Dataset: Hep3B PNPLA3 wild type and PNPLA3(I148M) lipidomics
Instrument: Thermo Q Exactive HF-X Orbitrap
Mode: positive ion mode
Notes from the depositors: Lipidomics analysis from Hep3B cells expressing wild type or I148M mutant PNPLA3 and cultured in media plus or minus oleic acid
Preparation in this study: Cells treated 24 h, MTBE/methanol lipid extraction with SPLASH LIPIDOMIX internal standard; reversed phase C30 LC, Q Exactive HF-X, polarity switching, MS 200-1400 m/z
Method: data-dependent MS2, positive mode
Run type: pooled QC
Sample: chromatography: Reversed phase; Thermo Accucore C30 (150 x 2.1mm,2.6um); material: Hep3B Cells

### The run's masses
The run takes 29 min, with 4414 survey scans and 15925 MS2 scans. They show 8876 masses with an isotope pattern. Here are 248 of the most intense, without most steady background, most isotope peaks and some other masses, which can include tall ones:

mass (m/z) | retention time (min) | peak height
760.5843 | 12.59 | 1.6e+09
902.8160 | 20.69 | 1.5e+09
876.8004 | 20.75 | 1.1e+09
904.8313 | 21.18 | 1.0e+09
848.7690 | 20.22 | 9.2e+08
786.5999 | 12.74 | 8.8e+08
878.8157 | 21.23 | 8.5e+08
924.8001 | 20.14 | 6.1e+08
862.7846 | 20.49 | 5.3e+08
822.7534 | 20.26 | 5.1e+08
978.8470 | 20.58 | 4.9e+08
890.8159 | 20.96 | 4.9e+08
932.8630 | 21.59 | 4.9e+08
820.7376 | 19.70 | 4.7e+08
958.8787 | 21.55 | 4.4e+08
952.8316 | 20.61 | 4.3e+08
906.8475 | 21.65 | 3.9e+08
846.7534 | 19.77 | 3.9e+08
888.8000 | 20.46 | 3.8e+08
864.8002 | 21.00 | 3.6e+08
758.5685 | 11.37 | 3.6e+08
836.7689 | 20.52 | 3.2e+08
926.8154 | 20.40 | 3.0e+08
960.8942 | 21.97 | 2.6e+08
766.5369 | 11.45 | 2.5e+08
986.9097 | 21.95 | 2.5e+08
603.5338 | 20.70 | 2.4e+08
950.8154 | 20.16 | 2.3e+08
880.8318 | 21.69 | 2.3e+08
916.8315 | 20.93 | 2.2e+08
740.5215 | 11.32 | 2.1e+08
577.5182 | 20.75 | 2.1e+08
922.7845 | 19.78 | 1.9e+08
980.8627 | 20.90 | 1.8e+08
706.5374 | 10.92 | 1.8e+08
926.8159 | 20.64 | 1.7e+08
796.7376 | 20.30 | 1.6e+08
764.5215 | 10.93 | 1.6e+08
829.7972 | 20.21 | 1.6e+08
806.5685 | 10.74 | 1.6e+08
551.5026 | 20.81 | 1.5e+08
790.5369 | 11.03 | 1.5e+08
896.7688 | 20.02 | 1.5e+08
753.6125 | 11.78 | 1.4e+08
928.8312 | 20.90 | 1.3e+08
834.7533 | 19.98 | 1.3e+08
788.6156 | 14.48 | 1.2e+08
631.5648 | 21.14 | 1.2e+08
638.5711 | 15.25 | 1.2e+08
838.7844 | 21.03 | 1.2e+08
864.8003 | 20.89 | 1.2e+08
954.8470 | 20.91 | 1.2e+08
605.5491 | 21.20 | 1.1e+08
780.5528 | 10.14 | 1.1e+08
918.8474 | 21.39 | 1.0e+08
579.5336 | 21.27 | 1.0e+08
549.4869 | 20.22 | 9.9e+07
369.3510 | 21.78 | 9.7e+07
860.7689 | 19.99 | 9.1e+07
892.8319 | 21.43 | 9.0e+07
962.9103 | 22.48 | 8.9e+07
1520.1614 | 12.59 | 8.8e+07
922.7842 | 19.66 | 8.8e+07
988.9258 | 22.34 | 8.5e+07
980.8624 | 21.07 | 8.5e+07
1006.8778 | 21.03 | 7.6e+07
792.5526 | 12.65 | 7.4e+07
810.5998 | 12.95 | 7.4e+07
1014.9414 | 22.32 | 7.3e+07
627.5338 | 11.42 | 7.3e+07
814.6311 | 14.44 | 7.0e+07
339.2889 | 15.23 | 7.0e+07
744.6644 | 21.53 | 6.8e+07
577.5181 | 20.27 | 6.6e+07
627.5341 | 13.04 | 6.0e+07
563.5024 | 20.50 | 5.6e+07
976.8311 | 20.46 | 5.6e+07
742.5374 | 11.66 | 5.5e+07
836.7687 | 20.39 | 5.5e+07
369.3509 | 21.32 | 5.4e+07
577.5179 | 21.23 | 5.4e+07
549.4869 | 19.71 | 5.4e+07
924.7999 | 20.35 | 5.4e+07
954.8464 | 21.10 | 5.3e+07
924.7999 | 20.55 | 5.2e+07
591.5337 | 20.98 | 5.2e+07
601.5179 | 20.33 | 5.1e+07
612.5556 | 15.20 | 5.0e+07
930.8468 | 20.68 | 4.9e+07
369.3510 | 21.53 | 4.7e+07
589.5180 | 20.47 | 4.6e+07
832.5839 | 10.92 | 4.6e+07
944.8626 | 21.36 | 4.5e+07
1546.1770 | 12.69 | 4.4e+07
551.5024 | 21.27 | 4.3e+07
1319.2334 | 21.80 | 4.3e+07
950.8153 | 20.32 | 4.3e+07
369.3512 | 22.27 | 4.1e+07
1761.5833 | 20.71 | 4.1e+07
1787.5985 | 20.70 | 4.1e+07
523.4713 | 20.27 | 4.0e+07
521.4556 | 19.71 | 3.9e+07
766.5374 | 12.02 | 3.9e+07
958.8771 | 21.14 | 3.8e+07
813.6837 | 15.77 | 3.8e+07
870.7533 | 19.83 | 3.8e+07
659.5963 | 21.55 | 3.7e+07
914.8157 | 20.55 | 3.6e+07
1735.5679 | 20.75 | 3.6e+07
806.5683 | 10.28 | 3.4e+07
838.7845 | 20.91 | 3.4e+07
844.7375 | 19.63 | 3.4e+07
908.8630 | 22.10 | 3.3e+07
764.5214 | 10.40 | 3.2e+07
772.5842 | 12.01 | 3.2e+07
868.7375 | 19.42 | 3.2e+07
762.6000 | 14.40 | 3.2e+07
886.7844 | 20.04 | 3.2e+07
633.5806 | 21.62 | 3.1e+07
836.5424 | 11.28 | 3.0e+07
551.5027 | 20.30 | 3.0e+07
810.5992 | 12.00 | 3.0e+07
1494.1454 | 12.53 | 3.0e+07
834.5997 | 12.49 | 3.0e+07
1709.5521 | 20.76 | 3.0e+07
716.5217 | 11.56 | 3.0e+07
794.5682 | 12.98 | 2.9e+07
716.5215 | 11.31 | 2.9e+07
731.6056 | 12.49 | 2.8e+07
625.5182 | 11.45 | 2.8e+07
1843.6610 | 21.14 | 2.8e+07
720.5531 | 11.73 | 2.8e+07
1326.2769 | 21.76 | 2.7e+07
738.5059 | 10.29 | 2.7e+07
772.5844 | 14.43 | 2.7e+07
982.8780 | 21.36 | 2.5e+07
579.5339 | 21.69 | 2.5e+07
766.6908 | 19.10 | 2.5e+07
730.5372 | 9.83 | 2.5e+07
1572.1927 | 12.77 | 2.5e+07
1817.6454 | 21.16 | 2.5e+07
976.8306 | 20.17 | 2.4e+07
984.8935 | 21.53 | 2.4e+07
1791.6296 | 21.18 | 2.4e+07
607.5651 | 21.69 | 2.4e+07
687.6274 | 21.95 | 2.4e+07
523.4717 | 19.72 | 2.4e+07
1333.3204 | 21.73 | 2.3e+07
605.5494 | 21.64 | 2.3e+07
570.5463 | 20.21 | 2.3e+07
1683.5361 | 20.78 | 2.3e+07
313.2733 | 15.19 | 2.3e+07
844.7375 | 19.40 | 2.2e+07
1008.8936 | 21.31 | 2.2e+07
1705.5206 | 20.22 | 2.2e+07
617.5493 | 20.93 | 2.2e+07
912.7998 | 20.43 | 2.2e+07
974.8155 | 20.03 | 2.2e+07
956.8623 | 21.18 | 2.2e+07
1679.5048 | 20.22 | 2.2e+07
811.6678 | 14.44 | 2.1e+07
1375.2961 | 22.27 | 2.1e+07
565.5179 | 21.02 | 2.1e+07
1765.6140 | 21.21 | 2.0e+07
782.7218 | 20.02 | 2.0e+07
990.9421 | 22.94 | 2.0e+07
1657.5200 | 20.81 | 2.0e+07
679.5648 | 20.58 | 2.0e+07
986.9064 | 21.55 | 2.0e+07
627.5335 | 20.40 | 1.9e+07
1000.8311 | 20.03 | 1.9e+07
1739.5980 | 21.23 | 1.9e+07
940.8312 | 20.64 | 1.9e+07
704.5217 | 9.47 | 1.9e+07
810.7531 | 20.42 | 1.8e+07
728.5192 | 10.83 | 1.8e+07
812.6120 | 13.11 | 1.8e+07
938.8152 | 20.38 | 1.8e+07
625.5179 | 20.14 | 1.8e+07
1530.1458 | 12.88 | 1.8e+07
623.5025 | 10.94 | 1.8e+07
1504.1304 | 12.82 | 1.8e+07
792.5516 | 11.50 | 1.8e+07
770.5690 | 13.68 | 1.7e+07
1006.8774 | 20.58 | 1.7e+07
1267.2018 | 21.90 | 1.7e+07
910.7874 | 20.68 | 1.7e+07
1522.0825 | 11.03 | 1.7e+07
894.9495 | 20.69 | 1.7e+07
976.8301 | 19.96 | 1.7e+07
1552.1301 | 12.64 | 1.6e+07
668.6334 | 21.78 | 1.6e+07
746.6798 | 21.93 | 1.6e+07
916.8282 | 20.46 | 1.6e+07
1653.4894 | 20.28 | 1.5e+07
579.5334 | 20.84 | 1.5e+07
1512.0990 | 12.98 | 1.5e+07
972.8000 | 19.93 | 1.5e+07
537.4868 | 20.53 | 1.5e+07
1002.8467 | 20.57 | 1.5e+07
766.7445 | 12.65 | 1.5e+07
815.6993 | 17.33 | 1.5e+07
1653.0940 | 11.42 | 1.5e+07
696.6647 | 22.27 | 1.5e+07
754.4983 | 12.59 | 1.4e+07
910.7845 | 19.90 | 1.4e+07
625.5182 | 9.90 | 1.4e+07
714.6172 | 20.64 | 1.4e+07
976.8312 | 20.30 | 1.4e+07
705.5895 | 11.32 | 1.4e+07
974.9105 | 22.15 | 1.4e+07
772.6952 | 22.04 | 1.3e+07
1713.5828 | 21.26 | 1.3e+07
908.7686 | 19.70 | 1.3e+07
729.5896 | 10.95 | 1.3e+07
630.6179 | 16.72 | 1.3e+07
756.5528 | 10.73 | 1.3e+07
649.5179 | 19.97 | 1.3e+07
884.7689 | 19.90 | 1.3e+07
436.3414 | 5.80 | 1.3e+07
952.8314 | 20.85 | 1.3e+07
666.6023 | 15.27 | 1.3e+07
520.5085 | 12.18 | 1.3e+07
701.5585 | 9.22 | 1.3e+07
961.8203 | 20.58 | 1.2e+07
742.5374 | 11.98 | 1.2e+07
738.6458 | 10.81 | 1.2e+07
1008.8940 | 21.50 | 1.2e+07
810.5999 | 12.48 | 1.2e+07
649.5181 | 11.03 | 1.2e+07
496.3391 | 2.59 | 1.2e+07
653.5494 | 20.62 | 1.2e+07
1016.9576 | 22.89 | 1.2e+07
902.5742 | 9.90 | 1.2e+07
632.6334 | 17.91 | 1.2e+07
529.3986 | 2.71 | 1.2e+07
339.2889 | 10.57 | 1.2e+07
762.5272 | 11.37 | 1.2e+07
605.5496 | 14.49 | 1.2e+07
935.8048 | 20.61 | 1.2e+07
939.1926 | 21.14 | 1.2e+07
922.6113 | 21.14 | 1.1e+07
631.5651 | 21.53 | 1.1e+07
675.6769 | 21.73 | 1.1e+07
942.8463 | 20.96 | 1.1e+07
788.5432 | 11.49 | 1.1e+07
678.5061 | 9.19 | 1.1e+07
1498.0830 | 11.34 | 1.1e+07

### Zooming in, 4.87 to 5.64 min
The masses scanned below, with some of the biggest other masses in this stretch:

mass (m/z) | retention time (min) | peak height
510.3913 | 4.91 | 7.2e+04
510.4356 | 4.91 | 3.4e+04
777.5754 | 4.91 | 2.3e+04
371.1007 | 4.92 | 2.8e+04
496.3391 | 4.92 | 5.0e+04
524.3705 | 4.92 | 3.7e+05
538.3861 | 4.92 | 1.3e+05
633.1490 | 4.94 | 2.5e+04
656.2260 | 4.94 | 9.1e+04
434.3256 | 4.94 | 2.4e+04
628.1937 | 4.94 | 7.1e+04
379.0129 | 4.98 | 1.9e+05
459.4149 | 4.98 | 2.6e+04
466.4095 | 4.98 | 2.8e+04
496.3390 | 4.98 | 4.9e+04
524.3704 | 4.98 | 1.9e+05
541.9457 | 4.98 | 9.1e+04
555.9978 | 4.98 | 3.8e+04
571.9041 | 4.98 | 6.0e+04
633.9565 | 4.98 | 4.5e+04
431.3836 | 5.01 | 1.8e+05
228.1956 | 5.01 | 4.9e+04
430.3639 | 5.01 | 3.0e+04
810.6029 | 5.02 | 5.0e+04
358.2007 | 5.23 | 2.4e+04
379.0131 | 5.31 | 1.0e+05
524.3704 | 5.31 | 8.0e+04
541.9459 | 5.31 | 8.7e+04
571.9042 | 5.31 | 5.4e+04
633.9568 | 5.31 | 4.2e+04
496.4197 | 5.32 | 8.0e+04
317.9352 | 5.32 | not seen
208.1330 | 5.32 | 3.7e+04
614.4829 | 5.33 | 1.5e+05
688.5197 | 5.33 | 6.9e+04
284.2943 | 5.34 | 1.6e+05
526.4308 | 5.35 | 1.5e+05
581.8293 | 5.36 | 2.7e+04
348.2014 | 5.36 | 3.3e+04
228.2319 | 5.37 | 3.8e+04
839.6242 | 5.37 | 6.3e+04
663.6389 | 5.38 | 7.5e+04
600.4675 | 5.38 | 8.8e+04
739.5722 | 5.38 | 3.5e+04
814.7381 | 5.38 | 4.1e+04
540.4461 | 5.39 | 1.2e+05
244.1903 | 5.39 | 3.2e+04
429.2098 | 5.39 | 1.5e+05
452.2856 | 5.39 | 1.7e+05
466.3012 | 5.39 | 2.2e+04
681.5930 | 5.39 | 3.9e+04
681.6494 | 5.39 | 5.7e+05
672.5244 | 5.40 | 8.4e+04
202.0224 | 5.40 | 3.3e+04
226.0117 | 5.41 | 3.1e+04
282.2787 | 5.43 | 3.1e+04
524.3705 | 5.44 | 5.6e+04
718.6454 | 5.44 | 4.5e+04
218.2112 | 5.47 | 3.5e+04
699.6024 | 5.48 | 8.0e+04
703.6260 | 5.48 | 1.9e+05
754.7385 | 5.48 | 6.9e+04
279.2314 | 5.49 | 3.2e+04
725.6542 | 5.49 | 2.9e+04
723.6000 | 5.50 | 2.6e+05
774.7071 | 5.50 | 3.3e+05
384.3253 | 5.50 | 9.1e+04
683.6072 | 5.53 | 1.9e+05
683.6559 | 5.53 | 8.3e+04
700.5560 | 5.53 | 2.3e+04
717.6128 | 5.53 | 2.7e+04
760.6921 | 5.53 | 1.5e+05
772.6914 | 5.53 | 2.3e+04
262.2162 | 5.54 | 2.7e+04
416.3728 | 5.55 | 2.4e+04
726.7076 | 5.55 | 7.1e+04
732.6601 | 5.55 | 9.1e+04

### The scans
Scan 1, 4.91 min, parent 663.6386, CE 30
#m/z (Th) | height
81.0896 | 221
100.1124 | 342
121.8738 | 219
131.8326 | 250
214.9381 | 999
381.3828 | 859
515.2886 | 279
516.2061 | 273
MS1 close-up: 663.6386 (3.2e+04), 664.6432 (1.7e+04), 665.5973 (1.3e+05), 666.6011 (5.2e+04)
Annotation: Best ion formula, uncertain: C42H83N2O3+. This ion alone may not settle the call. Some main peaks are unassigned, so the spectrum may be mixed.

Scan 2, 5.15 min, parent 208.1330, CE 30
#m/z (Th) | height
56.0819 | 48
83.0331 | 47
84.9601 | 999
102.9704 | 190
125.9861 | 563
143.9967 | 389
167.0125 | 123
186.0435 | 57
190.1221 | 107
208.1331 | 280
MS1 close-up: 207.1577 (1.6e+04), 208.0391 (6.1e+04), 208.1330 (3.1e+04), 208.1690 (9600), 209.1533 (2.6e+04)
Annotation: Best ion formula, uncertain: C12H18NO2+. The call may need more than this one scan. Some main peaks are unassigned, so the spectrum may be mixed. The spectrum may be mixed.

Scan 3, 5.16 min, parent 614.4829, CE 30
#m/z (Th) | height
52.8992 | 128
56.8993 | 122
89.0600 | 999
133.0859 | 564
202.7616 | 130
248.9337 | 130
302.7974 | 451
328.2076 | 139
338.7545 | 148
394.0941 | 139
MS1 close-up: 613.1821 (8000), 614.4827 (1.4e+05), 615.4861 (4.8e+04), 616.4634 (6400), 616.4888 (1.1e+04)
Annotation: Best ion formula, uncertain: C31H68NO10+. (p = 0.69).
Candidates for C31H64O10 [M+NH4]+, with the chance of each: CCCCCCCCCCCCCOCCOCCOCCOCCOCCOCCOCCOCCOCCO, p=16%; none of these, p=84%
Fragment ions: m/z 89.0600 C4H9O2+; m/z 133.0859 C6H13O3+

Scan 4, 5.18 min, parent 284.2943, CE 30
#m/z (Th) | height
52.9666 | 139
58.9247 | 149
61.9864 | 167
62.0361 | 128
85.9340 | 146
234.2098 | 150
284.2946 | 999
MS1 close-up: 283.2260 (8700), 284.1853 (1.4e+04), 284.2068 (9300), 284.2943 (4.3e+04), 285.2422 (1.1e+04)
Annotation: Best ion formula, uncertain: C18H38NO+.

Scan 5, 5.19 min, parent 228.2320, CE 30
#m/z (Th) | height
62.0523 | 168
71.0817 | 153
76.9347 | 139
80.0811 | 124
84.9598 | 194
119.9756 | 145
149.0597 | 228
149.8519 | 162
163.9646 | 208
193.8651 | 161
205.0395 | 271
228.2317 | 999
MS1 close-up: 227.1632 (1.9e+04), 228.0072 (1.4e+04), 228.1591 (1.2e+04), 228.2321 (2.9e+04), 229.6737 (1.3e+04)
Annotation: Best ion formula, uncertain: C14H30NO+. This scan alone may not settle the call. Some main peaks are unassigned, so the spectrum may be mixed. The spectrum may be mixed.

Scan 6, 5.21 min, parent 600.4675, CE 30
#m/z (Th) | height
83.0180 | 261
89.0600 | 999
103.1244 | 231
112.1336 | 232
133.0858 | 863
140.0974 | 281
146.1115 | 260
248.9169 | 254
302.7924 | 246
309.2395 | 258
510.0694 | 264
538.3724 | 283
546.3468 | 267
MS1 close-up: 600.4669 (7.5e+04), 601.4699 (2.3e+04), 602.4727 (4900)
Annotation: [M+NH4]+ of C30H62O10: Polidocanol, CCCCCCCCCCCCOCCOCCOCCOCCOCCOCCOCCOCCOCCO, or an isomer much like it. Some main peaks are unassigned, so the spectrum may be mixed.

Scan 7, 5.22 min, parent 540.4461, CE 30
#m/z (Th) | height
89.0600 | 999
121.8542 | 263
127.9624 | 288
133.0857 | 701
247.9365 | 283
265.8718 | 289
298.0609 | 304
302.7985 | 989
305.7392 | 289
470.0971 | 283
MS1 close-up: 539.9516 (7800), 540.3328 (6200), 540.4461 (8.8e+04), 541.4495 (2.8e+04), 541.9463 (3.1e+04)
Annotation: Best ion formula, uncertain: C28H62NO8+. Some main peaks are unassigned, so the spectrum may be mixed.

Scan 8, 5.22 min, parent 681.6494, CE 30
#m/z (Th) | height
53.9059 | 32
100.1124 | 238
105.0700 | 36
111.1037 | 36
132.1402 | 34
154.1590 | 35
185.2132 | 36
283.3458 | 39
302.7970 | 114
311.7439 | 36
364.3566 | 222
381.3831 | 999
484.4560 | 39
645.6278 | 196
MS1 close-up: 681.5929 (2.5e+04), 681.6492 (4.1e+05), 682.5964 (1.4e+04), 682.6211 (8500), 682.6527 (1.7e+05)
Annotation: The ion is C42H85N2O4+.

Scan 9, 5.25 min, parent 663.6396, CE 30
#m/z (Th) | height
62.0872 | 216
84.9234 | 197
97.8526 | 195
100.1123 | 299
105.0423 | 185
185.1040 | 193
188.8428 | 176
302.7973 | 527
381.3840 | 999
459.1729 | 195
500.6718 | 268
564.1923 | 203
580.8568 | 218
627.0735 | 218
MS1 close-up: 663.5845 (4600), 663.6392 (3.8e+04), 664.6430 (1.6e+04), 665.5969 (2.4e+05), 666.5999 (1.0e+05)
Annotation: Best ion formula, uncertain: C42H83N2O3+. This ion alone may not settle the call. Some main peaks are unassigned, so the spectrum may be mixed.

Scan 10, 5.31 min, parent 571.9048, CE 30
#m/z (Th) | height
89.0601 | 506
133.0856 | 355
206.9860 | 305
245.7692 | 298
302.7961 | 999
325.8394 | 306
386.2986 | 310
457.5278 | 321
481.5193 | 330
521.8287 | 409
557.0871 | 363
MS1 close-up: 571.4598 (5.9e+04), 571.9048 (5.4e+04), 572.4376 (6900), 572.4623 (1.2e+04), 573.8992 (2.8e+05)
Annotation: Likely inorganic or metal-containing ion. (p = 0.65) The spectrum may be mixed.

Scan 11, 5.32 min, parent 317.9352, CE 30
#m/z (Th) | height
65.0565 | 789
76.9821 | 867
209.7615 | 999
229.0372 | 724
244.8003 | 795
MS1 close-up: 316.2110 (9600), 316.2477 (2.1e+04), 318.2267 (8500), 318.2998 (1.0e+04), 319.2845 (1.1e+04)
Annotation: Likely inorganic or metal-containing ion. (p = 0.65)

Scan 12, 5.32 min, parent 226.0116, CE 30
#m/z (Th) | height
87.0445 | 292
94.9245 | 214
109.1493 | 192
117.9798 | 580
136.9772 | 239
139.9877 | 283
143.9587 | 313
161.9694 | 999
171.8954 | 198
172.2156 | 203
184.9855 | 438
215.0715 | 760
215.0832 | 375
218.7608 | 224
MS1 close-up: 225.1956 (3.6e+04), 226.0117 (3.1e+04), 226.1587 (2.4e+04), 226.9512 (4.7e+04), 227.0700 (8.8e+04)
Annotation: Likely inorganic or metal-containing ion. (p = 0.65) The spectrum may be mixed.

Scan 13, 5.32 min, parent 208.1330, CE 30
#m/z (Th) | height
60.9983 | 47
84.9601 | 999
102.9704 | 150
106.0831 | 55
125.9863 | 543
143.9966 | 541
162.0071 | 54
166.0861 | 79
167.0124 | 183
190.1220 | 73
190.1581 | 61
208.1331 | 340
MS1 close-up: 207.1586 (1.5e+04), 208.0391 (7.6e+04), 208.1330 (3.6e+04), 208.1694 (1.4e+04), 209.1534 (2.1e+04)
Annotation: Best ion formula, uncertain: C12H18NO2+. The call may need more than this one scan. Some main peaks are unassigned, so the spectrum may be mixed. The spectrum may be mixed.

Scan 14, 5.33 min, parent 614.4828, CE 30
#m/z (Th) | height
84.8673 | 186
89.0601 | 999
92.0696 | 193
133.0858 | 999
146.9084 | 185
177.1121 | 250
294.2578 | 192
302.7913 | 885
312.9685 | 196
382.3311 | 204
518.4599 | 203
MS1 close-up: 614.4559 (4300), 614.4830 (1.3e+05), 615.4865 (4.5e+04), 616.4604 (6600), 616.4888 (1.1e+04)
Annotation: Best ion formula, uncertain: C31H68NO10+. (p = 0.70).
Candidates for C31H64O10 [M+NH4]+, with the chance of each: CCCCCCCCCCCCCOCCOCCOCCOCCOCCOCCOCCOCCOCCO, p=30%; none of these, p=70%
Fragment ions: m/z 89.0601 C4H9O2+; m/z 133.0858 C6H13O3+; m/z 177.1121 C8H17O4+

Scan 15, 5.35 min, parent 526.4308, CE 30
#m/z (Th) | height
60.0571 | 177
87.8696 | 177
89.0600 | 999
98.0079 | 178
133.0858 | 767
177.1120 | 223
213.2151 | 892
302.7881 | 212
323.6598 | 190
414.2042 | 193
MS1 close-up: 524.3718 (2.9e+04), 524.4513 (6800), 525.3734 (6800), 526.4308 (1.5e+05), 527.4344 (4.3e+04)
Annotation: Best ion formula, uncertain: C27H60NO8+. (p = 0.52)

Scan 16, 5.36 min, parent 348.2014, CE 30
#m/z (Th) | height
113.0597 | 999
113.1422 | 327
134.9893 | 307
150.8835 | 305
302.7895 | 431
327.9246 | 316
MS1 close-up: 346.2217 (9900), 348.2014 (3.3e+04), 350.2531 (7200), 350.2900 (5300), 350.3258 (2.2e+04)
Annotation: [M+NH4]+ of C16H26O7; best candidate, uncertain: Tetraethylene glycol dimethacrylate, C=C(C)C(=O)OCCOCCOCCOCCOC(=O)C(=C)C. Some main peaks are unassigned, so the spectrum may be mixed.

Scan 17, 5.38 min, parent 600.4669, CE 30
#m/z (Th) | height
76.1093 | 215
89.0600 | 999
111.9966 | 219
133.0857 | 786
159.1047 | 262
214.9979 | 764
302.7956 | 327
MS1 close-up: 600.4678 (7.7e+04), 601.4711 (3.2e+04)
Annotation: The ion is C30H66NO10+. (p = 0.92).
Fragment ions: m/z 89.0600 C4H9O2+; m/z 133.0857 C6H13O3+; m/z 159.1047 C11H13N+•

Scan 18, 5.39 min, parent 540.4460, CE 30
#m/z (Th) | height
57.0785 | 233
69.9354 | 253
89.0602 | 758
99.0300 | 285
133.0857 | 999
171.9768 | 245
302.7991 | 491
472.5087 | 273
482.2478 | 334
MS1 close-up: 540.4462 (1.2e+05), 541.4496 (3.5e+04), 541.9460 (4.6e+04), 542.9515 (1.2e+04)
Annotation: Best ion formula, uncertain: C28H62NO8+.

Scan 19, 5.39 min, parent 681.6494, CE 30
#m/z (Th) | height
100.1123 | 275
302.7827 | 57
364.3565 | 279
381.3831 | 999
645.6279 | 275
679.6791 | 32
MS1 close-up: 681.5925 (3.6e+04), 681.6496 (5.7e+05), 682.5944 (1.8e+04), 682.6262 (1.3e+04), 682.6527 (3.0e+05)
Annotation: The ion is C42H85N2O4+.

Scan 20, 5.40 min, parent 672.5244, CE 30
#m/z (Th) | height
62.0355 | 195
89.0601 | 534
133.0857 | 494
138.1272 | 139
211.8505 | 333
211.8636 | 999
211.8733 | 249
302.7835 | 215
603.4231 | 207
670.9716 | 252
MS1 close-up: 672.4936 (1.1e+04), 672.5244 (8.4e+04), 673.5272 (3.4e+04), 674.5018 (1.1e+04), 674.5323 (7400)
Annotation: No confident formula. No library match.

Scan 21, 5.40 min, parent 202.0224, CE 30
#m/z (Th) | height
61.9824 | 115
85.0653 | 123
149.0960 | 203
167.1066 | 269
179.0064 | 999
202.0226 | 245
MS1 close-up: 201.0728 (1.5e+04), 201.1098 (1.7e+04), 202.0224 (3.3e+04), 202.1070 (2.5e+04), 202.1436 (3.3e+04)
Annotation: No confident formula. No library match. The spectrum may be mixed.

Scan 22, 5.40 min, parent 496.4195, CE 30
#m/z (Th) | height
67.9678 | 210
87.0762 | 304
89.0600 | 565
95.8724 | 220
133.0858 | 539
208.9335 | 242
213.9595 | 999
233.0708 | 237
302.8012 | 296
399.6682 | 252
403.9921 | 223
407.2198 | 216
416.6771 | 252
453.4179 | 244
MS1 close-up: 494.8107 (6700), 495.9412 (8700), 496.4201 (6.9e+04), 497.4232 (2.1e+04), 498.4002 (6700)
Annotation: No confident formula. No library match.

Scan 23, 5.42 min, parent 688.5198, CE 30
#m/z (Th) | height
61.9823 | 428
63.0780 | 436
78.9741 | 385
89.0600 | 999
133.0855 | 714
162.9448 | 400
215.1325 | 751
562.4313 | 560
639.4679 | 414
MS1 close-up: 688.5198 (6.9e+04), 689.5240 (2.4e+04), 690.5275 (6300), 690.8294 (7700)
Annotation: Best ion formula, uncertain: C34H74NO12+.

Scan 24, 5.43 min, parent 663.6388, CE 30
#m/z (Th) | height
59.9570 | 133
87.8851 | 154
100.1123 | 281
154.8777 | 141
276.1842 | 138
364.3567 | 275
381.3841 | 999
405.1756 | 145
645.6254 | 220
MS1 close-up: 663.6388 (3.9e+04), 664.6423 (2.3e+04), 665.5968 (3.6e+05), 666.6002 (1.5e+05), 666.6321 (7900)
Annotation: Best ion formula, uncertain: C42H83N2O3+. (p = 0.79).
Fragment ions: m/z 100.1123 C6H14N+; m/z 381.3841 C24H49N2O+

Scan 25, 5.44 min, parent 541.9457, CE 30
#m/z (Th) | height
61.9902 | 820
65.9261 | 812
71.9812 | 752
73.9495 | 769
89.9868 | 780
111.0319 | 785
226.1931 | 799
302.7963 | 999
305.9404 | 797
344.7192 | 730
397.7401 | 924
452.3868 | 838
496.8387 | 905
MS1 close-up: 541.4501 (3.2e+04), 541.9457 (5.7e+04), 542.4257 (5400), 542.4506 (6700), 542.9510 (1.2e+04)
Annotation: Likely inorganic or metal-containing ion. (p = 0.65)

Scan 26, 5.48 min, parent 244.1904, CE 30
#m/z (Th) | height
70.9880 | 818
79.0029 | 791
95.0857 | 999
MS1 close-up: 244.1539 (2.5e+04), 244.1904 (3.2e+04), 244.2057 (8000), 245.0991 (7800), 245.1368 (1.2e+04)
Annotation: Best ion formula, uncertain: C13H26NO3+. The spectrum may be mixed.

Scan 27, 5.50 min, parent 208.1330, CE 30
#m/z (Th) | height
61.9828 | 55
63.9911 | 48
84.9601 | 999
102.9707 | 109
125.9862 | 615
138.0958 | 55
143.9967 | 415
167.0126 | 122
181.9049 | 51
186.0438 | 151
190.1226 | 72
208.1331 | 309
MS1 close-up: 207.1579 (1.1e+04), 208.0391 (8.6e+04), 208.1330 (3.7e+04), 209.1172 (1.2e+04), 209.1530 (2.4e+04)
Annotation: Best ion formula, uncertain: C12H18NO2+. The call may need more than this one scan. Some main peaks are unassigned, so the spectrum may be mixed. The spectrum may be mixed.

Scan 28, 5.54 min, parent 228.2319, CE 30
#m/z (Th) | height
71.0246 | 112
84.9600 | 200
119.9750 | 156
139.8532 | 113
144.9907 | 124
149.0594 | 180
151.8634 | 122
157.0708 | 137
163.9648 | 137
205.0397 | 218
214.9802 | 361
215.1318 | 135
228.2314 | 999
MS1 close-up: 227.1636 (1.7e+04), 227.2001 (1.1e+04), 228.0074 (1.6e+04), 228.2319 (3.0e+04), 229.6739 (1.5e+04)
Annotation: Best ion formula, uncertain: C14H30NO+. The call may need more than this one scan. Some main peaks are unassigned, so the spectrum may be mixed. The spectrum may be mixed.

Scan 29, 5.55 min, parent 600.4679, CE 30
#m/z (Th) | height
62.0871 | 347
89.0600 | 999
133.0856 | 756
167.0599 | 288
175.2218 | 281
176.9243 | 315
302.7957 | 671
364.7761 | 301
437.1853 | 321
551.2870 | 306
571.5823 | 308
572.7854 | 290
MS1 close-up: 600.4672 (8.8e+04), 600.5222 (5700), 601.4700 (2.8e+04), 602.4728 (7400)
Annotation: [M+NH4]+ of C30H62O10: Polidocanol, CCCCCCCCCCCCOCCOCCOCCOCCOCCOCCOCCOCCOCCO, or an isomer much like it. Some main peaks are unassigned, so the spectrum may be mixed.

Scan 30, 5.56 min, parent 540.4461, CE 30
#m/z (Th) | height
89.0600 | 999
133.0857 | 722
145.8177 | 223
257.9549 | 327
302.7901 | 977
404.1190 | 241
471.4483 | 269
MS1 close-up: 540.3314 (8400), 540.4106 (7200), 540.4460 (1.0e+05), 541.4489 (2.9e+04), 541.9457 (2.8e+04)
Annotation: Best ion formula, uncertain: C28H62NO8+.

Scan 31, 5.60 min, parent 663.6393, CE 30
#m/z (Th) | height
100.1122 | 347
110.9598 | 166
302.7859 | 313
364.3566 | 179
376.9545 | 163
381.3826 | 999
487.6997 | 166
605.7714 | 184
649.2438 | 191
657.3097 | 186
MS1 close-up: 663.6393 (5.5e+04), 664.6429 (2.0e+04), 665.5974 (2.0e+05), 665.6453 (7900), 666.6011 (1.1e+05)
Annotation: Best ion formula, uncertain: C42H83N2O3+. This scan alone may not settle the call.

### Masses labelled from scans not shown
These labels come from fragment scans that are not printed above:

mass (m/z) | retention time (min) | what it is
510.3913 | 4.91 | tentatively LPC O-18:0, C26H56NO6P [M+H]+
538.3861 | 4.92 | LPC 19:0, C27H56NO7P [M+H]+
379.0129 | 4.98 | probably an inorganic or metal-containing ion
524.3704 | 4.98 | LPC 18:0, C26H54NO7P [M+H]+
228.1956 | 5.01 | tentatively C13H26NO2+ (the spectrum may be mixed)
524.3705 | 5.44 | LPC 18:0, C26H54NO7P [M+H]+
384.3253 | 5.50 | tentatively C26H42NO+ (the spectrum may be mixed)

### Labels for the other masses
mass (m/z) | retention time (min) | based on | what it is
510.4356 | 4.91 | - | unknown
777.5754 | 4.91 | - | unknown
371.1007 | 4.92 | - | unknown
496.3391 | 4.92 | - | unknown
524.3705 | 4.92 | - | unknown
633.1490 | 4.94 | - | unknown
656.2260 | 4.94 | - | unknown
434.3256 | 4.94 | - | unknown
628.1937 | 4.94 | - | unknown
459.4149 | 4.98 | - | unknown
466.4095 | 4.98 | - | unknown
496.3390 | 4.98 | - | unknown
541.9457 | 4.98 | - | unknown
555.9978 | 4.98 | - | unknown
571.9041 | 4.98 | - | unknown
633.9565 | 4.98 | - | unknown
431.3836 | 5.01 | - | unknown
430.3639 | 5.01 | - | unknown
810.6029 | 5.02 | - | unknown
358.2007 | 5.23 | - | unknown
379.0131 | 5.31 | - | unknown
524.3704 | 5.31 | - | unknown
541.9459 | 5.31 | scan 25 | probably an inorganic or metal-containing ion
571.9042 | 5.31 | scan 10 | probably an inorganic or metal-containing ion
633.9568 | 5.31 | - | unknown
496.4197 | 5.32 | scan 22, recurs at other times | unknown (perhaps background, or a peak's tail)
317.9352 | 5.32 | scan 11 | probably an inorganic or metal-containing ion (not in the survey scan, so doubtful)
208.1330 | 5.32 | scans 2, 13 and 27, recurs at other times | tentatively C12H18NO2+ (the spectrum may be mixed) (perhaps background, or a peak's tail)
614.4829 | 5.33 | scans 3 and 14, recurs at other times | tentatively C31H68NO10+ (perhaps background, or a peak's tail)
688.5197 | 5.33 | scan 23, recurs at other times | tentatively C34H74NO12+ (perhaps background, or a peak's tail)
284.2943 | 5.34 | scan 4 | tentatively C18H38NO+
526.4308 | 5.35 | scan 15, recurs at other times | tentatively C27H60NO8+ (perhaps background, or a peak's tail)
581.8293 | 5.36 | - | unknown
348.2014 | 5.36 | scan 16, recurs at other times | tentatively Tetraethylene glycol dimethacrylate, C16H26O7 [M+NH4]+ (the spectrum may be mixed), usually a lab contaminant (perhaps background, or a peak's tail)
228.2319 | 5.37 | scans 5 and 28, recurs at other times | tentatively C14H30NO+ (the spectrum may be mixed) (perhaps background, or a peak's tail)
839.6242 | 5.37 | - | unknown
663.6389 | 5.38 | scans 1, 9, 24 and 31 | tentatively C42H83N2O3+ (the spectrum may be mixed)
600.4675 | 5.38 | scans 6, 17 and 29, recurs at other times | likely Polidocanol or an isomer, C30H62O10 [M+NH4]+ (the spectrum may be mixed), usually a lab contaminant (perhaps background, or a peak's tail)
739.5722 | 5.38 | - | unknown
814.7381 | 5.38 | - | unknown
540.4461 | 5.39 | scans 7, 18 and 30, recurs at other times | tentatively C28H62NO8+ (the spectrum may be mixed) (perhaps background, or a peak's tail)
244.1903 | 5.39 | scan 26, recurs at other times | tentatively C13H26NO3+ (the spectrum may be mixed) (perhaps background, or a peak's tail)
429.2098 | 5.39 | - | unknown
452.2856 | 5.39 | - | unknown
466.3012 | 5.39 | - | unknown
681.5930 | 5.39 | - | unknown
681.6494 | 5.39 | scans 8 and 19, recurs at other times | probably C42H85N2O4+ (perhaps background, or a peak's tail)
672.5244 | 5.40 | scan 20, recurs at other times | unknown (perhaps background, or a peak's tail)
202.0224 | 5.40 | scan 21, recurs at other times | unknown (perhaps background, or a peak's tail)
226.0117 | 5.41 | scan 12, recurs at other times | probably an inorganic or metal-containing ion (perhaps background, or a peak's tail)
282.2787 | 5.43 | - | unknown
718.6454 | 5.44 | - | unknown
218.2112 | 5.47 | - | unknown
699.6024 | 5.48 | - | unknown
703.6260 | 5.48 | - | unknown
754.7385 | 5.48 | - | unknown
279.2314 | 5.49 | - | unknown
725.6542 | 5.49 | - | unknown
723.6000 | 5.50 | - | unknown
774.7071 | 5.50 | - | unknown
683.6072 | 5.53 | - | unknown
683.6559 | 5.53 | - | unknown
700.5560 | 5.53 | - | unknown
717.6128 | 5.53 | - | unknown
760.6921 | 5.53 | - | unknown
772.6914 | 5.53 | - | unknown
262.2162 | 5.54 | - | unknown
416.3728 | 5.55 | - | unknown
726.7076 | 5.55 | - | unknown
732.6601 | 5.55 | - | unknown